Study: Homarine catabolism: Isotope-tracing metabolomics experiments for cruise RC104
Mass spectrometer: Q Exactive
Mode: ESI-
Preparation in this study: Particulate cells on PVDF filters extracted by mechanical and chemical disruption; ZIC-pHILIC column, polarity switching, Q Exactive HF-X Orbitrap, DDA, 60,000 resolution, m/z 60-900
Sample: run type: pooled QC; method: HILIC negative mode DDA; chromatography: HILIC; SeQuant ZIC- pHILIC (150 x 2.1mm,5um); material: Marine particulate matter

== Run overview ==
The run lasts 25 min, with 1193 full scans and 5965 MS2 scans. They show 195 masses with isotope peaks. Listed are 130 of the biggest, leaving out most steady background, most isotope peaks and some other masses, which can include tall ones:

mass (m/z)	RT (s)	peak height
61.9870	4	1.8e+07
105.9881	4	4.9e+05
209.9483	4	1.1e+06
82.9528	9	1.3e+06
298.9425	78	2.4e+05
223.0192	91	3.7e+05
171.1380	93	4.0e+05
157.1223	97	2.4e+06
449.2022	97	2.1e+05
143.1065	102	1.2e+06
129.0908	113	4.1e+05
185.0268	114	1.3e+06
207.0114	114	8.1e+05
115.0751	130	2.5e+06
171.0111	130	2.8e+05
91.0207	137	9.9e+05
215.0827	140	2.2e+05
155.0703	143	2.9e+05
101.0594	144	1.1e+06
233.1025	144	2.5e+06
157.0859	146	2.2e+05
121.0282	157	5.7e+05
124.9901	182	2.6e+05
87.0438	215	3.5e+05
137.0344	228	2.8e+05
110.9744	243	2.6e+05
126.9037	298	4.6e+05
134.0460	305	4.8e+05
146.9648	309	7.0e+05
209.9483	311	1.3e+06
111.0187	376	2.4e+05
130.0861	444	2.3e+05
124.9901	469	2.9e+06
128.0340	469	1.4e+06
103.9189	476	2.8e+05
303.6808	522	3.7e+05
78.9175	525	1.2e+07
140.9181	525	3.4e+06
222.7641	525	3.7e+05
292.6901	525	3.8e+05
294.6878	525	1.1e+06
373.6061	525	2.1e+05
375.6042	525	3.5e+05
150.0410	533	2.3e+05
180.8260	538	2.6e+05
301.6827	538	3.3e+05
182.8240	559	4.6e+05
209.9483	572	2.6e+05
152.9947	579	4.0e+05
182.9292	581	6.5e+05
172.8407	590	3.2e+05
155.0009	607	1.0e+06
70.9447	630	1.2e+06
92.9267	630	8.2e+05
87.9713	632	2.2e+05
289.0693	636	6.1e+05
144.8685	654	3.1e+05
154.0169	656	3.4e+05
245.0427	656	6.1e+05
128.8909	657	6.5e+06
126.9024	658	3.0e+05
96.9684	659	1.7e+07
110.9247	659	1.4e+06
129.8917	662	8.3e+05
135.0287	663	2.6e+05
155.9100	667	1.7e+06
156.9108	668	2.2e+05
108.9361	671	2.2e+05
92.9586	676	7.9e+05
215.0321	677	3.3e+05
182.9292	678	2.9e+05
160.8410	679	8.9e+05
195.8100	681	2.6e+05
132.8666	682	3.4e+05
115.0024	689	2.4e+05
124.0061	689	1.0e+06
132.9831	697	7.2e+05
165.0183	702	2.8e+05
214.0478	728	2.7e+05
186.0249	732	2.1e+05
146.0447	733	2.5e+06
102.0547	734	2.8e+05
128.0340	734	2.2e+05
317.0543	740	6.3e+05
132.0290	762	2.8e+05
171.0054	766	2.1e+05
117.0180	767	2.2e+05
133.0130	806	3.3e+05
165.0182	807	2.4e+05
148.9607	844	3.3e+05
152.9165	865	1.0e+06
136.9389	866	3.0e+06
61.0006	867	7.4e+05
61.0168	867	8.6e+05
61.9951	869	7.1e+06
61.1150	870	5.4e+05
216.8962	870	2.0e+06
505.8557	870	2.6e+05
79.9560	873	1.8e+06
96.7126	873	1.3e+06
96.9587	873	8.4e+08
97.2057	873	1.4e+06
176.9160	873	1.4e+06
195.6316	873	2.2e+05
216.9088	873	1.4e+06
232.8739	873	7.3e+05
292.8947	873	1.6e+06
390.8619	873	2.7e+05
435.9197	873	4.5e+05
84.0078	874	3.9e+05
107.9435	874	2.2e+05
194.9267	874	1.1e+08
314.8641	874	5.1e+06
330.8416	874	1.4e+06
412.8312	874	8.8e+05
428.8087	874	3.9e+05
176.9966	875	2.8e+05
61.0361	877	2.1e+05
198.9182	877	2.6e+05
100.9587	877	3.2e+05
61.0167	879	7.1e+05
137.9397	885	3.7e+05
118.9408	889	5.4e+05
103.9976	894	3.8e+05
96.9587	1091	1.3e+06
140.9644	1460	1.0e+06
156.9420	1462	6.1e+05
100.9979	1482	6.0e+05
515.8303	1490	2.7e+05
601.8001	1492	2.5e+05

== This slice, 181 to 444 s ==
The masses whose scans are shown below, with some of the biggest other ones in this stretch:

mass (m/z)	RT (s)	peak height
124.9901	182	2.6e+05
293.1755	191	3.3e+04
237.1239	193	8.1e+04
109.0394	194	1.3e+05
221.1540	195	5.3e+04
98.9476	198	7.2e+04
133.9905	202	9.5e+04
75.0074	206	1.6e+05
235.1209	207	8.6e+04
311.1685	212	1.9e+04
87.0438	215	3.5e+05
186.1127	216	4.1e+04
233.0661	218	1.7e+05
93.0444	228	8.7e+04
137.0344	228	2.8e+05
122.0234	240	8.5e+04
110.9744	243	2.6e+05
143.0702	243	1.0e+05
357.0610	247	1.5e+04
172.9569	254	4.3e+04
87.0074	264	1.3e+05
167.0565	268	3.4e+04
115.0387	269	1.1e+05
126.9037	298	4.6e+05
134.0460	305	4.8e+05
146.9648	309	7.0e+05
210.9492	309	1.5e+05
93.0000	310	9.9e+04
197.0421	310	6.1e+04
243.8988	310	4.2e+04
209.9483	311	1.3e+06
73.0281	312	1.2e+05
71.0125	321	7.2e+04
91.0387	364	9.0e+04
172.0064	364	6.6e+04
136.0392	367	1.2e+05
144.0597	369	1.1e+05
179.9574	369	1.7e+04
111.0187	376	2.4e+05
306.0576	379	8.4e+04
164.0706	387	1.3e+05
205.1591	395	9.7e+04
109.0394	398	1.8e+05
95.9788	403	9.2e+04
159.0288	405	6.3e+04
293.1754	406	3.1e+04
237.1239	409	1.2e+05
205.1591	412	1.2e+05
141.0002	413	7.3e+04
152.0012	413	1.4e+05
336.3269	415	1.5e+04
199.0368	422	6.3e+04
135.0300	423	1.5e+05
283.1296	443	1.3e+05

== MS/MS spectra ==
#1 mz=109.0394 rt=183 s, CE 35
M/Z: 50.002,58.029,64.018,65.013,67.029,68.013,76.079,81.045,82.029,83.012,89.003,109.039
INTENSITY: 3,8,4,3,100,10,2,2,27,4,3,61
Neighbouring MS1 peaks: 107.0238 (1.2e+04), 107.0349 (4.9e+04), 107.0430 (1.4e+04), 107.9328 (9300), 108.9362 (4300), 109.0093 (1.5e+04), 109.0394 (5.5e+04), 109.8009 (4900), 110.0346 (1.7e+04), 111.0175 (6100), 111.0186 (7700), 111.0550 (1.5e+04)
Precursor loses HCN to 82.029, C2H2O to 67.029.

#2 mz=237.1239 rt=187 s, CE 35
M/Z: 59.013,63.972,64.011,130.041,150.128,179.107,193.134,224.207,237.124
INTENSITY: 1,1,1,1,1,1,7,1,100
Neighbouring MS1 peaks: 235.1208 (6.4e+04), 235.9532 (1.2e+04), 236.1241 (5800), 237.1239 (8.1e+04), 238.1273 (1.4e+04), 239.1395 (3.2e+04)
Best ion formula, uncertain: C12H17N2O3-. This scan alone may not settle the call.

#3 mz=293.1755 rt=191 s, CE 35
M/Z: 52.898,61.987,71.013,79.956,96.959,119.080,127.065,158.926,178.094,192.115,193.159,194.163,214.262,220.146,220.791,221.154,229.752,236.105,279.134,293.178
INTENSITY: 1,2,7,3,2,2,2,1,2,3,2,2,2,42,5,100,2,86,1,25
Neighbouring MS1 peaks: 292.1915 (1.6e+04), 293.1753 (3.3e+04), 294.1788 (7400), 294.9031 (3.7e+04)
Composition C17H25O4-; not identified further. This scan alone may not settle the call.

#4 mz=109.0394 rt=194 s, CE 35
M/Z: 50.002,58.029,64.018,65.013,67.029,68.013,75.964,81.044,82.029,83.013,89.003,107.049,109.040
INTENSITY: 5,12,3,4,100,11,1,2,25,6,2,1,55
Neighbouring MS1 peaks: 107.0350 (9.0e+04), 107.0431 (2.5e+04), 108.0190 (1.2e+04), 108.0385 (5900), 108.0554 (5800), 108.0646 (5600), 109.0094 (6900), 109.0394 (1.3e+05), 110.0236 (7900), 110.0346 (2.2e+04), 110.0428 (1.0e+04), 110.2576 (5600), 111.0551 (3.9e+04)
Precursor loses HCN to 82.029, C2H2O to 67.029.

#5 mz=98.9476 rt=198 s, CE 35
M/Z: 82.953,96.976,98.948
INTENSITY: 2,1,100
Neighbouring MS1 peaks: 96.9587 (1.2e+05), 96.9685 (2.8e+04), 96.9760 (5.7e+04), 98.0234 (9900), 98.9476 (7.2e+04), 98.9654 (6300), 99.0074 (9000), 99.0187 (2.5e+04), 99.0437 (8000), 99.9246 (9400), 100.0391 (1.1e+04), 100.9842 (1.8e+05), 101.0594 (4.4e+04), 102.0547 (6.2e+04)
Reads as inorganic or metal-containing ion. This scan alone may not settle the call. Confidence 0.78.

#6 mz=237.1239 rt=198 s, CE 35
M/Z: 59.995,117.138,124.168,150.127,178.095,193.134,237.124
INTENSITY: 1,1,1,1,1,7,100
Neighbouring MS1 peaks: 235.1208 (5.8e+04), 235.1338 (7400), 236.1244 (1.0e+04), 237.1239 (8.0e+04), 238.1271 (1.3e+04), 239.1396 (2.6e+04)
Composition C12H17N2O3-; not identified further. This scan alone may not settle the call.

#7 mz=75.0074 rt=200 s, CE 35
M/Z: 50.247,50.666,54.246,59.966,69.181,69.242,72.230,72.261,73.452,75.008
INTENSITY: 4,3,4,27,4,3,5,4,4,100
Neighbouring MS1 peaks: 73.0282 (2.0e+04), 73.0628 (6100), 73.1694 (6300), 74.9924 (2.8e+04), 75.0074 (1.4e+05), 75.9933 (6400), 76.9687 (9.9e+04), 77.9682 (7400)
Reads as inorganic or metal-containing ion. This scan alone may not settle the call. Confidence 0.78.

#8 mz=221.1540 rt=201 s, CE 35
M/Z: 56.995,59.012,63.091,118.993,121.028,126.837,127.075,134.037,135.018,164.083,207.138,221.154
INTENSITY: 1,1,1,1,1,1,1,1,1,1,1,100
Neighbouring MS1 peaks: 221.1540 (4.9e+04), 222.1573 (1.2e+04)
Composition C14H21O2-; not identified further. This scan alone may not settle the call.

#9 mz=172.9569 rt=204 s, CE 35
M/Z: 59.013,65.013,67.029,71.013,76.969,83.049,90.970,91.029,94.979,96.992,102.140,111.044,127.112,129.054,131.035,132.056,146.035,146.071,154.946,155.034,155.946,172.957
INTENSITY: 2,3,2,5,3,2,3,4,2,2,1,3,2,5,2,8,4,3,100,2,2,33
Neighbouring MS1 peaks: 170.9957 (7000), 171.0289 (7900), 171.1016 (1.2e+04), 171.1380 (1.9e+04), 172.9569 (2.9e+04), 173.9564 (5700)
Precursor loses H2O to 154.946. Formula candidates: C7H3Cl2O-, score 0.13.

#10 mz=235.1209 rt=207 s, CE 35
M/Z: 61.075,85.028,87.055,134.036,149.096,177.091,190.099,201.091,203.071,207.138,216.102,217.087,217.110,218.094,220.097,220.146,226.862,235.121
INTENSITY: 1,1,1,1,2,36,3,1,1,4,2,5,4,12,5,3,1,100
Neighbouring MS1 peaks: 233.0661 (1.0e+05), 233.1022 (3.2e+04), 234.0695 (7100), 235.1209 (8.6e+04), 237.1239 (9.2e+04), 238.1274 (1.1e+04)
Precursor loses NH3 to 218.094, H2O to 217.110.

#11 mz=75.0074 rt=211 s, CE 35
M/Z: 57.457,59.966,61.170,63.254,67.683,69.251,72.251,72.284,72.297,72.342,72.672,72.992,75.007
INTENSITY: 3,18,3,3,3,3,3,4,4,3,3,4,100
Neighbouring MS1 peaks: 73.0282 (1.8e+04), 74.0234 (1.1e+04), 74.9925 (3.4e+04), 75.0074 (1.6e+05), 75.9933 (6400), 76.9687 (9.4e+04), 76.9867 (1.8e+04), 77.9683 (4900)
Reads as inorganic or metal-containing ion. This scan alone may not settle the call. Confidence 0.78.

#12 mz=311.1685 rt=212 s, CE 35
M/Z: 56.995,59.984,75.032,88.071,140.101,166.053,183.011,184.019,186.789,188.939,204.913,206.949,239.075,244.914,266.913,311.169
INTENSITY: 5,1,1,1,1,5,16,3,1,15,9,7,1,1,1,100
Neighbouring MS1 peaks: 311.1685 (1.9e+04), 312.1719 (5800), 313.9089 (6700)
C17H27O3S-; most likely C17H28O3S as [M-H]-. No structure assigned.

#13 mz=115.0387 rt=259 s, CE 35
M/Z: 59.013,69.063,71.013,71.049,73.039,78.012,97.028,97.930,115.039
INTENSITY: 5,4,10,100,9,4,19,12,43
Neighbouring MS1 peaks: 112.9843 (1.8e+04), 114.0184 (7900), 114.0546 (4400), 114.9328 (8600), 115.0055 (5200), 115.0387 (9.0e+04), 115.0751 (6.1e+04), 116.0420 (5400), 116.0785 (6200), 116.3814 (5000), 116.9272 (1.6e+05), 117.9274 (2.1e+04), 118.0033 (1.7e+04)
Precursor loses H2O to 97.028, CO2 to 71.049.

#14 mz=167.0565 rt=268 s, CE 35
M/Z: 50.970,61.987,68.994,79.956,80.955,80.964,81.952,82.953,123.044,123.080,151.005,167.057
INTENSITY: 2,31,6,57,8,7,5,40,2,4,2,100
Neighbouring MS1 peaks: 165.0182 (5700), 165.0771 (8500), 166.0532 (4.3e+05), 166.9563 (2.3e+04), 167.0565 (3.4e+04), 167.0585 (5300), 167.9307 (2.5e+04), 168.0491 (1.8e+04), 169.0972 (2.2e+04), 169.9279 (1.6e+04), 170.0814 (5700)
Reads as inorganic or metal-containing ion. Confidence 0.80.

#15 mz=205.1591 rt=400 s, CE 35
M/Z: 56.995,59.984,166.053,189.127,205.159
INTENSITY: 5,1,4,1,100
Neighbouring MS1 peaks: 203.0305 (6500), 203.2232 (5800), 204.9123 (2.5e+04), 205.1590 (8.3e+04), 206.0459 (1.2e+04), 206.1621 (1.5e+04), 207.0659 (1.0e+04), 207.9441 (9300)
Best ion formula, uncertain: C14H21O-. This scan alone may not settle the call.

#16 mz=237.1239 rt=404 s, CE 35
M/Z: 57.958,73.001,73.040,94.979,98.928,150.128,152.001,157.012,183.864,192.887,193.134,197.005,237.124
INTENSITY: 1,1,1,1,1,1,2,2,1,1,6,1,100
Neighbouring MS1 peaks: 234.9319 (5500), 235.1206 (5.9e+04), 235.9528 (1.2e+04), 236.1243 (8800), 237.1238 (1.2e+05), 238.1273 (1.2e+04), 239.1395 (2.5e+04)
Best ion formula, uncertain: C12H17N2O3-. This scan alone may not settle the call.

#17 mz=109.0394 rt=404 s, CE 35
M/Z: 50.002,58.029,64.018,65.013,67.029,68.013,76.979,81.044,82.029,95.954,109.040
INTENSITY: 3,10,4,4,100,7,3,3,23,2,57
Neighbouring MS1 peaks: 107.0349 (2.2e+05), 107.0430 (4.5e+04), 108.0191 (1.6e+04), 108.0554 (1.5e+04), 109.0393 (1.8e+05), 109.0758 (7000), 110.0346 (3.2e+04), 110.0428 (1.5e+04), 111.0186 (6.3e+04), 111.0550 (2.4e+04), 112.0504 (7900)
Precursor loses HCN to 82.029, C2H2O to 67.029.

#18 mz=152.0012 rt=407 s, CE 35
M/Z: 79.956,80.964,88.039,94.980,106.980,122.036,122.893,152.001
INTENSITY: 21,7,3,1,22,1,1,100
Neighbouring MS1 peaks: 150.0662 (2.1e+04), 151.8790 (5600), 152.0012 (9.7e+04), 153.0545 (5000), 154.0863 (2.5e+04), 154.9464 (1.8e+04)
Precursor loses CH3NO to 106.980.

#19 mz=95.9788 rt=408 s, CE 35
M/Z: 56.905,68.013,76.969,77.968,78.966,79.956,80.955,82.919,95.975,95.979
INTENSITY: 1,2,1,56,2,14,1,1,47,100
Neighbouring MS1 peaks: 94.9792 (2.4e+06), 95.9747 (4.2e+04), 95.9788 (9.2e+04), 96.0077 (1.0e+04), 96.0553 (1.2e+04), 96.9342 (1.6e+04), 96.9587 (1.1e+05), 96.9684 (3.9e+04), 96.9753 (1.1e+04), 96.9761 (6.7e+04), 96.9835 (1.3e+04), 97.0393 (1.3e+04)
Reads as inorganic or metal-containing ion. Confidence 0.80.

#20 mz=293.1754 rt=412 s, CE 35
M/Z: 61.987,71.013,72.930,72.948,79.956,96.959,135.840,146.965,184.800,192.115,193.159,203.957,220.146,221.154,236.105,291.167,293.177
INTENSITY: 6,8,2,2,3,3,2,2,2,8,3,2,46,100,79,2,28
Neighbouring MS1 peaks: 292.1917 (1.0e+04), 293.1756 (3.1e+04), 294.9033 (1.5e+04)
Composition C17H25O4-; not identified further. This scan alone may not settle the call.

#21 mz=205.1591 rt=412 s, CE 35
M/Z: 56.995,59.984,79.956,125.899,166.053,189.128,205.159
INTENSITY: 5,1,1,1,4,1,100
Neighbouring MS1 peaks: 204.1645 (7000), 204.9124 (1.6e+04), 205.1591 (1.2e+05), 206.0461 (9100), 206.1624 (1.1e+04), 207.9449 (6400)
Best ion formula, uncertain: C14H21O-. This scan alone may not settle the call.

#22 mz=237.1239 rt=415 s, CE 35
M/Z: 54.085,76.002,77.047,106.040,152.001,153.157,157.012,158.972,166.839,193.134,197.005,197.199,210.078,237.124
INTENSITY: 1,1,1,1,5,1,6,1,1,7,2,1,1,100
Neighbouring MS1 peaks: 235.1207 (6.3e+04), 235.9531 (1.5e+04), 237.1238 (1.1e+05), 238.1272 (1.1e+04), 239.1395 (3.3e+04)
Best ion formula, uncertain: C12H17N2O3-. This scan alone may not settle the call.

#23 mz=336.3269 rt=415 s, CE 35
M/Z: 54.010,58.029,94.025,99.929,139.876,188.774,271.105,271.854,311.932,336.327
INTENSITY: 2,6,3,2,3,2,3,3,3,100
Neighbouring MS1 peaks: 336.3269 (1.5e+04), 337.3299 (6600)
Best ion formula, uncertain: C22H42NO-. This scan alone may not settle the call.

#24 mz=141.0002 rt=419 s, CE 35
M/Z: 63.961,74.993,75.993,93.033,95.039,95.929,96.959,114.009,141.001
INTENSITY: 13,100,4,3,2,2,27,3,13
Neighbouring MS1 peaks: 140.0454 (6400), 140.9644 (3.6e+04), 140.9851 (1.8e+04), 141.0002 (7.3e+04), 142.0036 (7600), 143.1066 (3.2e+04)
Reads as inorganic or metal-containing ion. This scan alone may not settle the call. Confidence 0.78.

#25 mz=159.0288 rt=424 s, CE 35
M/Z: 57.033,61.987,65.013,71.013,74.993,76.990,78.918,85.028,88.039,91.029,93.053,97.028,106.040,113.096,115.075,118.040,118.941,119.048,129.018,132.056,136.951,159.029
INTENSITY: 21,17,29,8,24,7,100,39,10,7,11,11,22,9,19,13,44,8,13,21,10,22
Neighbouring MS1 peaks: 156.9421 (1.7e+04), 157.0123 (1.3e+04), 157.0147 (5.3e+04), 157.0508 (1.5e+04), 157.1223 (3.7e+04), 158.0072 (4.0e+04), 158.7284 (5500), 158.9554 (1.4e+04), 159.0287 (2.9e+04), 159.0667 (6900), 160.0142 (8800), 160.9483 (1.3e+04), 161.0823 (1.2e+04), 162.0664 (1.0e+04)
Best ion formula, uncertain: C6H7O5-. Some main peaks are unassigned, so the spectrum may be mixed.

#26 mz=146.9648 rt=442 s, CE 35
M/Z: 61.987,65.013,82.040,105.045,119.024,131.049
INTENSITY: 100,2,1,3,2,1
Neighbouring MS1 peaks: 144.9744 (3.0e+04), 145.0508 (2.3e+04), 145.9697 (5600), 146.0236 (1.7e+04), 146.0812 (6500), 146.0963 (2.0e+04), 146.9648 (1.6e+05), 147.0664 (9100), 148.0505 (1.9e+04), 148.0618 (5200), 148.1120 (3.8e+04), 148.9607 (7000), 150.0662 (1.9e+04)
Reads as inorganic or metal-containing ion. This scan alone may not settle the call. Confidence 0.78.

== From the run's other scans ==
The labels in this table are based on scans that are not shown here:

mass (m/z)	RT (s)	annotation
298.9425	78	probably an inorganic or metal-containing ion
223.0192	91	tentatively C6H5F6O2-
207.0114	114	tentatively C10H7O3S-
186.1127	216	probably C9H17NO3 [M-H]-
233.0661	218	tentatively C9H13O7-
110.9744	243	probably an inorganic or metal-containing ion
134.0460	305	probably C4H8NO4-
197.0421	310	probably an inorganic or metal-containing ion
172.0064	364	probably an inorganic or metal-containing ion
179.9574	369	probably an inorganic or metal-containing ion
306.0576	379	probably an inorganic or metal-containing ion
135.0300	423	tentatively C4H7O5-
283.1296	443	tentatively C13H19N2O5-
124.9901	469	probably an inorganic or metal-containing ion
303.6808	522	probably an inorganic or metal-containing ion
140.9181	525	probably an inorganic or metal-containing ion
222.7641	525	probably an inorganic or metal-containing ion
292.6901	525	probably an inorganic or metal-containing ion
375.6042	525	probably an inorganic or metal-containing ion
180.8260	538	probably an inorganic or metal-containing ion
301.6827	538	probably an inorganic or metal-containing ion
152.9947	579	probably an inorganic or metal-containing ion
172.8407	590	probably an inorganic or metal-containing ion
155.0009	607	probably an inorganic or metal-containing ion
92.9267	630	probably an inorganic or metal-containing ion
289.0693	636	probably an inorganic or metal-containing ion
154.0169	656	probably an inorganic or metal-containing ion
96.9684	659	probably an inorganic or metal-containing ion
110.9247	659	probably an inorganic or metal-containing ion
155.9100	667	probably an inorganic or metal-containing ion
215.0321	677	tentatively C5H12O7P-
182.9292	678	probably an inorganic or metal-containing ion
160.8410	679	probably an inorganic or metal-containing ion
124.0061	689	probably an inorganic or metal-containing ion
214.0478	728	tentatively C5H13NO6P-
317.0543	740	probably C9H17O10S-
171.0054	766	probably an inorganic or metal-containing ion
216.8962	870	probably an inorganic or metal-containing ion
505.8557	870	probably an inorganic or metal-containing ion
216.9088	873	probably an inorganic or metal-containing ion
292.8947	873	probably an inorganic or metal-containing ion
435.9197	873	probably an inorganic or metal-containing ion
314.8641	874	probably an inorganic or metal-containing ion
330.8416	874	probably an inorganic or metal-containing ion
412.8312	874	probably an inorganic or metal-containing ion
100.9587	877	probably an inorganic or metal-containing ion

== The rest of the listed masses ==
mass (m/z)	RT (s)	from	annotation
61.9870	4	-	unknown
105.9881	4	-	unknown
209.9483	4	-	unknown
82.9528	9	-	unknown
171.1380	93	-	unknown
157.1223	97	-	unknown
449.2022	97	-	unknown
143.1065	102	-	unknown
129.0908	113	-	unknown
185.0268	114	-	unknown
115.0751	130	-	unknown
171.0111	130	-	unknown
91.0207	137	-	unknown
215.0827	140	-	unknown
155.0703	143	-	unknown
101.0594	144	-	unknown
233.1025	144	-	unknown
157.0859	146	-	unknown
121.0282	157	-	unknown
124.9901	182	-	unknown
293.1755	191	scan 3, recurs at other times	probably C17H25O4- (perhaps background, or a peak's tail)
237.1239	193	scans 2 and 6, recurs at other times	tentatively C12H17N2O3- (perhaps background, or a peak's tail)
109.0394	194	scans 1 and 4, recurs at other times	unknown (perhaps background, or a peak's tail)
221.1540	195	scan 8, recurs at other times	probably C14H21O2- (perhaps background, or a peak's tail)
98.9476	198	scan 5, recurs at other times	probably an inorganic or metal-containing ion (perhaps background, or a peak's tail)
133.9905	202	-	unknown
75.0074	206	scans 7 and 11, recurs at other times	probably an inorganic or metal-containing ion (perhaps background, or a peak's tail)
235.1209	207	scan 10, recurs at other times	unknown (perhaps background, or a peak's tail)
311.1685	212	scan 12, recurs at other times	probably C17H28O3S [M-H]- (perhaps background, or a peak's tail)
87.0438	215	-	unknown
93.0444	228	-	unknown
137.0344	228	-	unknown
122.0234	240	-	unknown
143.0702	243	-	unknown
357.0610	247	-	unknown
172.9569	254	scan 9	unknown
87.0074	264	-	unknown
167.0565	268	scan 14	probably an inorganic or metal-containing ion
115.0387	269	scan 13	unknown
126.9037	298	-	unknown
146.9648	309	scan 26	probably an inorganic or metal-containing ion
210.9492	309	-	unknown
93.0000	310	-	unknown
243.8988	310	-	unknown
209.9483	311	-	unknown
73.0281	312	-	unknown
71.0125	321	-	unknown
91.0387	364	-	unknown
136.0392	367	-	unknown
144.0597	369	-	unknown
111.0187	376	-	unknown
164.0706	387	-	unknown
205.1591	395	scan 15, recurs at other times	tentatively C14H21O- (perhaps background, or a peak's tail)
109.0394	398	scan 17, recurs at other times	unknown (perhaps background, or a peak's tail)
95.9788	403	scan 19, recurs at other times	probably an inorganic or metal-containing ion (perhaps background, or a peak's tail)
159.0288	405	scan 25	tentatively C6H7O5- (the spectrum may be mixed)
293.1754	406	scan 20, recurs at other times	probably C17H25O4- (perhaps background, or a peak's tail)
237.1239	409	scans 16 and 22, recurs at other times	tentatively C12H17N2O3- (perhaps background, or a peak's tail)
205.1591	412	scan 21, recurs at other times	tentatively C14H21O- (perhaps background, or a peak's tail)
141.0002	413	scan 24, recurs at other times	probably an inorganic or metal-containing ion (perhaps background, or a peak's tail)
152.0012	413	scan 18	unknown
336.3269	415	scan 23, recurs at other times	tentatively C22H42NO- (perhaps background, or a peak's tail)
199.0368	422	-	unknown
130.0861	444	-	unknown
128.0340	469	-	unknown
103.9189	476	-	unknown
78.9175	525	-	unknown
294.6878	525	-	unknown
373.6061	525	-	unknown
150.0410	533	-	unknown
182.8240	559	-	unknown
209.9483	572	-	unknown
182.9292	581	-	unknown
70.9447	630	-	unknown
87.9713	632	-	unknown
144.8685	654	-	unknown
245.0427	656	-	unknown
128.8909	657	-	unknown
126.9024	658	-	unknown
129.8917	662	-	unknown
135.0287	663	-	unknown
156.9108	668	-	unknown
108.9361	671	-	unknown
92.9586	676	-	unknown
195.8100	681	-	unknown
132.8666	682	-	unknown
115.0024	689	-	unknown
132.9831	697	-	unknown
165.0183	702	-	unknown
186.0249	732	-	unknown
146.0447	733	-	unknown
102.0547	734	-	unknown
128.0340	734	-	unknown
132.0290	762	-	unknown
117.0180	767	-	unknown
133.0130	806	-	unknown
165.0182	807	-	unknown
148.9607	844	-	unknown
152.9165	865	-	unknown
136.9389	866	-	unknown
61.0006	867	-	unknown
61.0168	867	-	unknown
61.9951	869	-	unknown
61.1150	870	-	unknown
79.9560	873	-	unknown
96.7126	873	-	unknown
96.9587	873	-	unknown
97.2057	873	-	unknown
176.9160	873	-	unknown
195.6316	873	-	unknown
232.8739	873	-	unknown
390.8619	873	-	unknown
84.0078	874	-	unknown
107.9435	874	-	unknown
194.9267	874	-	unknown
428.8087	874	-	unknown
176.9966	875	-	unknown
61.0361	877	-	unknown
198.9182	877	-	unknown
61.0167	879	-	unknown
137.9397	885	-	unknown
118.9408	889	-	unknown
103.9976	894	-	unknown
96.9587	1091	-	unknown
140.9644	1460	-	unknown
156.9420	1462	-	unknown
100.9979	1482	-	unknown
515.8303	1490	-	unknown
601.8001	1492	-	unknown